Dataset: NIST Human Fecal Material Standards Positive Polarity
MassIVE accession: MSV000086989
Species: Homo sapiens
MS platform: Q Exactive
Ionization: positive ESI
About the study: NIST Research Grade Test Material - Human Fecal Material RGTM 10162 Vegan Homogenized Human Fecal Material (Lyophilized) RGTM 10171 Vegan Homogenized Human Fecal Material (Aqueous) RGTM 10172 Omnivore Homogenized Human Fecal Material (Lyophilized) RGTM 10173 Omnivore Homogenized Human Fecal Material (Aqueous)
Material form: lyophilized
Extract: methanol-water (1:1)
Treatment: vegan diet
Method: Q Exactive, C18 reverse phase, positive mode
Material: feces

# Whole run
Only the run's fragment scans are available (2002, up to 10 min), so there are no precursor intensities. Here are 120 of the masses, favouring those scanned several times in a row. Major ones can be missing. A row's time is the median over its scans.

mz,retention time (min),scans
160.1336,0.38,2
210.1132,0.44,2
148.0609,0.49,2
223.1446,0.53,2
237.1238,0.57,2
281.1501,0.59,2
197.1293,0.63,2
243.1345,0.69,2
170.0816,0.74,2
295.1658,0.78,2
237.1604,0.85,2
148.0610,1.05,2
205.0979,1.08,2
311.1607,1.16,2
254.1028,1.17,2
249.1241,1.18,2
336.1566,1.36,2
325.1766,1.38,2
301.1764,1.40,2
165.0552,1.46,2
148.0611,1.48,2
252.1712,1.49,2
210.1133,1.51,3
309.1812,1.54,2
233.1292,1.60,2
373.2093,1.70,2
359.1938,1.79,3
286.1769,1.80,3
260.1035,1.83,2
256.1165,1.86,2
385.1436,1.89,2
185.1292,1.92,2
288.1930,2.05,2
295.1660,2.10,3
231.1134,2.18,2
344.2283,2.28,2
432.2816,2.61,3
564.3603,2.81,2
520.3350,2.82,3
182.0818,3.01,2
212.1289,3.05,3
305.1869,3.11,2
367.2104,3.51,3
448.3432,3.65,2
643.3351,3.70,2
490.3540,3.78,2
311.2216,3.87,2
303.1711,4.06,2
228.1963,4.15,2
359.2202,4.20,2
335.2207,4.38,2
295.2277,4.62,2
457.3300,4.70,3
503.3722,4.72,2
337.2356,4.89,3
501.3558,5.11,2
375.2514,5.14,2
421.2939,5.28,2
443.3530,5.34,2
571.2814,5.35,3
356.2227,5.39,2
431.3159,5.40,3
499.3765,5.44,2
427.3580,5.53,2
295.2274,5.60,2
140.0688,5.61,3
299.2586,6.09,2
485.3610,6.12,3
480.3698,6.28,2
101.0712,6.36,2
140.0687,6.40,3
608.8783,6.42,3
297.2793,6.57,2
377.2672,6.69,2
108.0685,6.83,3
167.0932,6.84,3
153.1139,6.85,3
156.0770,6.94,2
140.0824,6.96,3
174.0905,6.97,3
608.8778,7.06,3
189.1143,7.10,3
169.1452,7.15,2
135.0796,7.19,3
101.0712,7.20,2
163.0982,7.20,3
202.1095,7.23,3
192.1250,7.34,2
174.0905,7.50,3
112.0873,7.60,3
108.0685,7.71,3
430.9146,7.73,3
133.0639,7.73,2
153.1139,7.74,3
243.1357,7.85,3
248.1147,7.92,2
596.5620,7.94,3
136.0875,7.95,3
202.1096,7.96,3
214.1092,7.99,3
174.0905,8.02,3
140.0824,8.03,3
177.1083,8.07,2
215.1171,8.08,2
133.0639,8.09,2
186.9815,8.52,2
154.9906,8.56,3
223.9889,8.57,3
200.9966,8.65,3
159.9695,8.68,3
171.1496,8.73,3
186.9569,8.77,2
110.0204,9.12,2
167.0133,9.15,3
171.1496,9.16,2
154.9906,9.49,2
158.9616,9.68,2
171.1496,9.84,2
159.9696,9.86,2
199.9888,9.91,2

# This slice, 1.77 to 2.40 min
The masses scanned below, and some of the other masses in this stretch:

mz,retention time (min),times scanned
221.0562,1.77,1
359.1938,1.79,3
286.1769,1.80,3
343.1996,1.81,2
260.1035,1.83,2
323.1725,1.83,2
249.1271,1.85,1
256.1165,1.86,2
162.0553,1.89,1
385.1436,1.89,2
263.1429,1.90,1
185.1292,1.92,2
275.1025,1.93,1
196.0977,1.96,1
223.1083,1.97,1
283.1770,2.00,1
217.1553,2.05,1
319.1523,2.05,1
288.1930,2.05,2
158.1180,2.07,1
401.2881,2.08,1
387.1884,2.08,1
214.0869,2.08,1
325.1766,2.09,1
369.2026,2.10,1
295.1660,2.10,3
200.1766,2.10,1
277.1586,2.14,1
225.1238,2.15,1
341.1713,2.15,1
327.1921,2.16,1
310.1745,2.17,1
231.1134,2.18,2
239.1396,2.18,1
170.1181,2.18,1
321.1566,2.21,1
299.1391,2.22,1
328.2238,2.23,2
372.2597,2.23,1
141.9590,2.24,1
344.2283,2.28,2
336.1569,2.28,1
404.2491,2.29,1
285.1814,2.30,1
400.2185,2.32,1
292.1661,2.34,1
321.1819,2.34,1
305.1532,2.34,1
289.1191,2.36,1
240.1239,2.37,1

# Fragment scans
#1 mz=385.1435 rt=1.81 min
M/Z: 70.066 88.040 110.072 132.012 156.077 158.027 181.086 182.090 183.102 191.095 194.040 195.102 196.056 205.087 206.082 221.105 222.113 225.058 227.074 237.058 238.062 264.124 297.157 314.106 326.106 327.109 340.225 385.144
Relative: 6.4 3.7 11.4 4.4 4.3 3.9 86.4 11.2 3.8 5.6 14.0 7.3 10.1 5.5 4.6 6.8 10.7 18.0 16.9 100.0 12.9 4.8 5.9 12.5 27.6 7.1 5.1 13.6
Fragments: 326.106 C15H20NO5S+, 237.058 C12H13O3S+, 181.086 C10H13O3+. Likely formula C17H24N2O6S ([M+H]+, ion C17H25N2O6S+).

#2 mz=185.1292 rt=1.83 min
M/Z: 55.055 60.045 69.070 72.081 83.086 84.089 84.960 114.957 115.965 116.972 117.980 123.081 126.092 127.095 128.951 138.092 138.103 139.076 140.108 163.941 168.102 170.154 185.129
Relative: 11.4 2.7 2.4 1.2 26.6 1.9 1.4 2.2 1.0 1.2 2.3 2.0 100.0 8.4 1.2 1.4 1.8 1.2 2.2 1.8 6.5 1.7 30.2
Fragments: 168.102 C9H14NO2+, 126.092 C7H12NO+, 83.086 C6H11+, 55.055 C4H7+. Likely formula C9H16N2O2 ([M+H]+, ion C9H17N2O2+).

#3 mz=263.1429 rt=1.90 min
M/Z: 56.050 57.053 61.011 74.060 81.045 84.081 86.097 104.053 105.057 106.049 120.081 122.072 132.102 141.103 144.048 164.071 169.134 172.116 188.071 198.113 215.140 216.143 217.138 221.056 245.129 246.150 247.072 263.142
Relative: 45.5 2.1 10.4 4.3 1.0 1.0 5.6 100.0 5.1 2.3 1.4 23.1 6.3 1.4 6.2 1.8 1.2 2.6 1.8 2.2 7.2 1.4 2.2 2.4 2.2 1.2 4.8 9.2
The ion is C11H23N2O3S+.

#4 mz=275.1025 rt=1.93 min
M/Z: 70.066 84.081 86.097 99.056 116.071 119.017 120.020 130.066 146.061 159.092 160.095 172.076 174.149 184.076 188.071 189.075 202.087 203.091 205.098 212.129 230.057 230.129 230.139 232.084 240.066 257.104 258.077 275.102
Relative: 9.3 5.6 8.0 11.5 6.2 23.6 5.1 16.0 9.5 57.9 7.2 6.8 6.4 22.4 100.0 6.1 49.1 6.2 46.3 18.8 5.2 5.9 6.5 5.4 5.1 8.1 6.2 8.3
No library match. Ranked ion formulas (unconfirmed): C14H15N2O4+ 0.40. Low-mass fragments fit 159.092 C10H11N2+, 130.066 C9H8N+, 99.056 C4H7N2O+, 86.097 C5H12N+, 70.066 C4H8N+. Possible markers: 159.092 (tryptophan immonium), 130.066 (indole methylene).

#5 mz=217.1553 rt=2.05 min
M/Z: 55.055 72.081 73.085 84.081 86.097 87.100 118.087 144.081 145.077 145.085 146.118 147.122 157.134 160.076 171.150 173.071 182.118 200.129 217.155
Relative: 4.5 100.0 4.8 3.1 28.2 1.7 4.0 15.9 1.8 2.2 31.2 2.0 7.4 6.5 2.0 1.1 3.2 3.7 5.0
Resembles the [M+H]+ spectrum of ValylIsoleucine (CCC(C)C(NC(=O)C(N)C(C)C)C(=O)O, m/z 231.1703); the precursor differs by -CH2. (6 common, 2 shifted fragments) Formula C10H20N2O3, [M+H]+. Treat the relationship as a lead only.

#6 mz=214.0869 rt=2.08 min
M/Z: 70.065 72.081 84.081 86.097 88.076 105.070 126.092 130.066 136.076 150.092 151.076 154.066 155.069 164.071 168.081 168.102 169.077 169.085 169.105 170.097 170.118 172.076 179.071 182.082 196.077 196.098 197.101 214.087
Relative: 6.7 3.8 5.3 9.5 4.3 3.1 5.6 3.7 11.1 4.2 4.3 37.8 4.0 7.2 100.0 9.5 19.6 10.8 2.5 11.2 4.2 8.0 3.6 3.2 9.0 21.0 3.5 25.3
The ion is C13H12NO2+.

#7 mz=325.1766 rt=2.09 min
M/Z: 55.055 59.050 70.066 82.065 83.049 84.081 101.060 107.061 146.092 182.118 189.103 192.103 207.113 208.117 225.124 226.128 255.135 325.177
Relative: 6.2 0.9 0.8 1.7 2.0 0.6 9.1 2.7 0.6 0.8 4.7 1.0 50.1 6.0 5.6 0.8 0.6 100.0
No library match. Ranked ion formulas (unconfirmed): C16H25N2O5+ 0.85. The first would be C16H24N2O5 as [M+H]+. Assuming C16H25N2O5+: assigned product ions: 207.113 C11H15N2O2+, 101.060 C5H9O2+, 55.055 C4H7+.

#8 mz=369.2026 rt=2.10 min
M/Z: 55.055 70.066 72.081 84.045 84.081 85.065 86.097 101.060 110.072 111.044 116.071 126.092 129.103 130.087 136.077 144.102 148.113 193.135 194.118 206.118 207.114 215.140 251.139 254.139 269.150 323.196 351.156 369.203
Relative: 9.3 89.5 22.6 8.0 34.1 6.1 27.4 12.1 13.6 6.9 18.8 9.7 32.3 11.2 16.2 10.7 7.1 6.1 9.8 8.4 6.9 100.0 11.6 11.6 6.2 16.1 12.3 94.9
Fragments: 215.140 C10H19N2O3+, 70.066 C4H8N+. Tentative composition C18H29N2O6+.

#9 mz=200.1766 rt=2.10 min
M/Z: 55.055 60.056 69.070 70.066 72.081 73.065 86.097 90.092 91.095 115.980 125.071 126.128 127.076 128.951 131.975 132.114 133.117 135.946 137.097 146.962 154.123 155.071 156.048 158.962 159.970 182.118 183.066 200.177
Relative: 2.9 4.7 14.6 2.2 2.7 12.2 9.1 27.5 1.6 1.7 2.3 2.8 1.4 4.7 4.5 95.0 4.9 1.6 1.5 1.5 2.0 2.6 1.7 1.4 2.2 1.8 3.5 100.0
Likely formula C10H21N3O ([M+H]+, ion C10H22N3O+).
Structure candidates for C10H21N3O [M+H]+, most likely first: CC(C)=CCNC(=N)NCCCCO (in silico) 0.13; CC(C)=CCN(CCCCO)C(=N)N (in silico) 0.03; other 0.84

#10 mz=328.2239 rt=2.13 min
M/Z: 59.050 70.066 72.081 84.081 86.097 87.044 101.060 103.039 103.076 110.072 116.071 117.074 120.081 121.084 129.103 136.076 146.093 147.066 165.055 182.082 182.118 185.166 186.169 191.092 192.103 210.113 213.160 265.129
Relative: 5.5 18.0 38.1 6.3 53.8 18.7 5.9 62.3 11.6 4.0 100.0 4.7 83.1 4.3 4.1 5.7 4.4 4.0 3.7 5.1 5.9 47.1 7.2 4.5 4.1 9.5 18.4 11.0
[M+H]+ of C16H29N3O4; a weak lead is Ile-Val-Pro, CCC(C)C(N)C(=O)NC(C(=O)N1CCCC1C(=O)O)C(C)C or something close to it.

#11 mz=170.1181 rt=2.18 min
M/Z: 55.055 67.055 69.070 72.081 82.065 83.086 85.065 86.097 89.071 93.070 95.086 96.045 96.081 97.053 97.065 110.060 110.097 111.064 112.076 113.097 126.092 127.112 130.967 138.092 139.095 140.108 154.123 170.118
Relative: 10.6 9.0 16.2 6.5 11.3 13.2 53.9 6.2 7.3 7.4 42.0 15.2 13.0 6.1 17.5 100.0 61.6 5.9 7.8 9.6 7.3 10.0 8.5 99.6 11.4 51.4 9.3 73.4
Likely formula C9H15NO2 ([M+H]+, ion C9H16NO2+).

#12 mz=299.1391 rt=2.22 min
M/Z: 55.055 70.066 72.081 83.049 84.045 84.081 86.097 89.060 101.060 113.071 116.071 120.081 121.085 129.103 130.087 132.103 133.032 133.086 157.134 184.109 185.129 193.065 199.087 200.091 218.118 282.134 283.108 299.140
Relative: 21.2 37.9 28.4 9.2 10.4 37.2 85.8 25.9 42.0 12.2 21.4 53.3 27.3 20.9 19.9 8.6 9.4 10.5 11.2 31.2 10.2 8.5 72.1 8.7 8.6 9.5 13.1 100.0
Fragment formulas: 199.087 C12H11N2O+, 86.097 C5H12N+. The ion is C17H19N2O3+.

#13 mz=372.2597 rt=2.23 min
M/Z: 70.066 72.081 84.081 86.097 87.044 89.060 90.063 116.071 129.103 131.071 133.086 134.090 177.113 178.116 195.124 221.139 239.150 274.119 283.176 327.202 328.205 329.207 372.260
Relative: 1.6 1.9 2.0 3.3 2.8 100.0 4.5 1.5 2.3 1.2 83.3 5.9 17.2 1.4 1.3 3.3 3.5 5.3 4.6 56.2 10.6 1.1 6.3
Likely formula C16H34O8 ([M+NH4]+, ion C16H38NO8+).
Structure candidates for C16H34O8 [M+NH4]+, most likely first: CCOCCOCCOCCOCCOCCOCCOCCO 0.20; other 0.80

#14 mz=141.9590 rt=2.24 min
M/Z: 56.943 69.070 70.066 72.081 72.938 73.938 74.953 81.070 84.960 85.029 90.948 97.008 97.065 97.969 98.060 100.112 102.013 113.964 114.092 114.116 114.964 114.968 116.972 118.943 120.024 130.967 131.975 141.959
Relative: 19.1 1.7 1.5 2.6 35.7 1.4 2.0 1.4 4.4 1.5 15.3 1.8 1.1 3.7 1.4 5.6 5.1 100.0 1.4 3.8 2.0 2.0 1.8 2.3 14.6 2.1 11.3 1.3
Likely inorganic or metal-containing ion.

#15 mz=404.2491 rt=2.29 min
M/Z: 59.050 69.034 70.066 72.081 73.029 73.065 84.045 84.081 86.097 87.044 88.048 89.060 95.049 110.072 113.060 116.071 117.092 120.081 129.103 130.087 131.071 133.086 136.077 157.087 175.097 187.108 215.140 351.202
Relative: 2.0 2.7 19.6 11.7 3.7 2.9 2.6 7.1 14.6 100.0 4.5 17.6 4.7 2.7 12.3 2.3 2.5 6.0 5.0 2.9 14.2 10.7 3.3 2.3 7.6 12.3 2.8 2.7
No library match. Formula: undetermined. Low-mass fragments fit 131.071 C6H11O3+, 89.060 C4H9O2+, 87.044 C4H7O2+, 86.097 C5H12N+, 70.066 C4H8N+. Possible markers: 89.060 (polyethylene glycol unit), 70.066 (proline immonium).

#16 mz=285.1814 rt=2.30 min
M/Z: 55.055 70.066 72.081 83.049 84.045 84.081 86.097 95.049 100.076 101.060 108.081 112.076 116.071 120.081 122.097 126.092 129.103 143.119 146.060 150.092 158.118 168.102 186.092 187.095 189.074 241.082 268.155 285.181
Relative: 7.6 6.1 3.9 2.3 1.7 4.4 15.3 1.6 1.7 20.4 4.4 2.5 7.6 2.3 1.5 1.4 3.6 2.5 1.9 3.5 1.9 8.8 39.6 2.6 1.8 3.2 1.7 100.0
Assigned ions: 186.092 C12H12NO+, 101.060 C5H9O2+. Tentative composition C14H25N2O4+.

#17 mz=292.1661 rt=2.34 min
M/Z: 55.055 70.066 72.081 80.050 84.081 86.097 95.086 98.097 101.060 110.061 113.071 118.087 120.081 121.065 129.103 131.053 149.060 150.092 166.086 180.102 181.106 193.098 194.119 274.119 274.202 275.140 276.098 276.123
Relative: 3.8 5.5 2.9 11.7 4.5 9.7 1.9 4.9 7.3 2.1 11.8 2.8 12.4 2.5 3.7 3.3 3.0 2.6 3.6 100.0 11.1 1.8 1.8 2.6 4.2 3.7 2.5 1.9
Tentative composition C15H22N3O3+.

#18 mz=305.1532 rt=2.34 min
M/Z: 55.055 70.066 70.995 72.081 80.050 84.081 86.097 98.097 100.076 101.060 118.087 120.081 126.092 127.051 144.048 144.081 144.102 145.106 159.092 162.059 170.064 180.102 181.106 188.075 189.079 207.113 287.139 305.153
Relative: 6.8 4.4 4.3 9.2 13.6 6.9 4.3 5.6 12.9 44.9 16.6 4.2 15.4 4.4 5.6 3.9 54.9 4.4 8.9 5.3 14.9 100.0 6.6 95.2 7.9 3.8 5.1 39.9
Assigned product ions: 188.075 C8H14NO2S+, 180.102 C10H14NO2+, 144.102 C7H14NO2+, 126.092 C7H12NO+, 118.087 C5H12NO2+, 101.060 C5H9O2+. The ion is C13H25N2O4S+.

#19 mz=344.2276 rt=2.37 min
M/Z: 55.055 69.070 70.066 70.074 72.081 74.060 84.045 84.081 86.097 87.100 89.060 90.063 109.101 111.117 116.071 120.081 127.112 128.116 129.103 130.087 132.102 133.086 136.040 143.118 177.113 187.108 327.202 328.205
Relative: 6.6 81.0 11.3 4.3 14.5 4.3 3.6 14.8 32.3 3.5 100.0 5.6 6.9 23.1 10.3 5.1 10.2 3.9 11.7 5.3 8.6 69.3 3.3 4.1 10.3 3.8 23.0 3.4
Tentative composition C14H34NO8+. This scan alone may not settle the call.

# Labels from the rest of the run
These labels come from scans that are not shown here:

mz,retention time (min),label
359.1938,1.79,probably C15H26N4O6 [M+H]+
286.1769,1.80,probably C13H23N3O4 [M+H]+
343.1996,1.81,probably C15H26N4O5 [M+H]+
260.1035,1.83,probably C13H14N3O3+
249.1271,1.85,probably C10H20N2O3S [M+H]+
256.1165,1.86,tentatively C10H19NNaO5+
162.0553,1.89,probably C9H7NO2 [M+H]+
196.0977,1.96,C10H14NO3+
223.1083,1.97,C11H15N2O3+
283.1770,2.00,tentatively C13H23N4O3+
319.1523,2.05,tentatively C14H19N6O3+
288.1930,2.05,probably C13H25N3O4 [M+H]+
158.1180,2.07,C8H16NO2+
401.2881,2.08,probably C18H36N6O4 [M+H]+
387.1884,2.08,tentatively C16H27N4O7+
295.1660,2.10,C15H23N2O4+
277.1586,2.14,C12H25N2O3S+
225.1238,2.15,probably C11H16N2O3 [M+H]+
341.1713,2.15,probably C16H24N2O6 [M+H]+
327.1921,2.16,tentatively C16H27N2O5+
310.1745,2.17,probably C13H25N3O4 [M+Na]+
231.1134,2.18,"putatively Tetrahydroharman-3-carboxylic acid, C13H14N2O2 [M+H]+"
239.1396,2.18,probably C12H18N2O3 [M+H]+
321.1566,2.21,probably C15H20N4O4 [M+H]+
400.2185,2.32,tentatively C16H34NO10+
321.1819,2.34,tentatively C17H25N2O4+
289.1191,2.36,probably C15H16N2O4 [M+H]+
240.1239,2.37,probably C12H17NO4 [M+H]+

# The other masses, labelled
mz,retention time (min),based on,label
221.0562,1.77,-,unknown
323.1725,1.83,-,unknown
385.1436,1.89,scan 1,probably C17H24N2O6S [M+H]+
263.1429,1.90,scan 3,C11H23N2O3S+
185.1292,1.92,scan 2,probably C9H16N2O2 [M+H]+
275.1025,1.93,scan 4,unknown
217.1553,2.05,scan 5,probably C10H20N2O3 [M+H]+
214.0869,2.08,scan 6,C13H12NO2+
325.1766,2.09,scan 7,unknown
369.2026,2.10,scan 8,tentatively C18H29N2O6+
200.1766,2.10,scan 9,probably C10H21N3O [M+H]+
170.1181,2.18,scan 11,probably C9H15NO2 [M+H]+
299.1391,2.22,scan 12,C17H19N2O3+
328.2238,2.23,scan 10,"tentatively Ile-Val-Pro or an isomer, C16H29N3O4 [M+H]+"
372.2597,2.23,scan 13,"probably C16H34O8 [M+NH4]+, in a PEG-type series, so probably a contaminant"
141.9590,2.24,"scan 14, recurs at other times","probably an inorganic or metal-containing ion (perhaps background, or a peak's tail)"
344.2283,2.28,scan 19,tentatively C14H34NO8+
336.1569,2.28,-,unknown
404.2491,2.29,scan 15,unknown
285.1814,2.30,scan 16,tentatively C14H25N2O4+
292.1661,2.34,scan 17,tentatively C15H22N3O3+
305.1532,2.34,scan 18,C13H25N2O4S+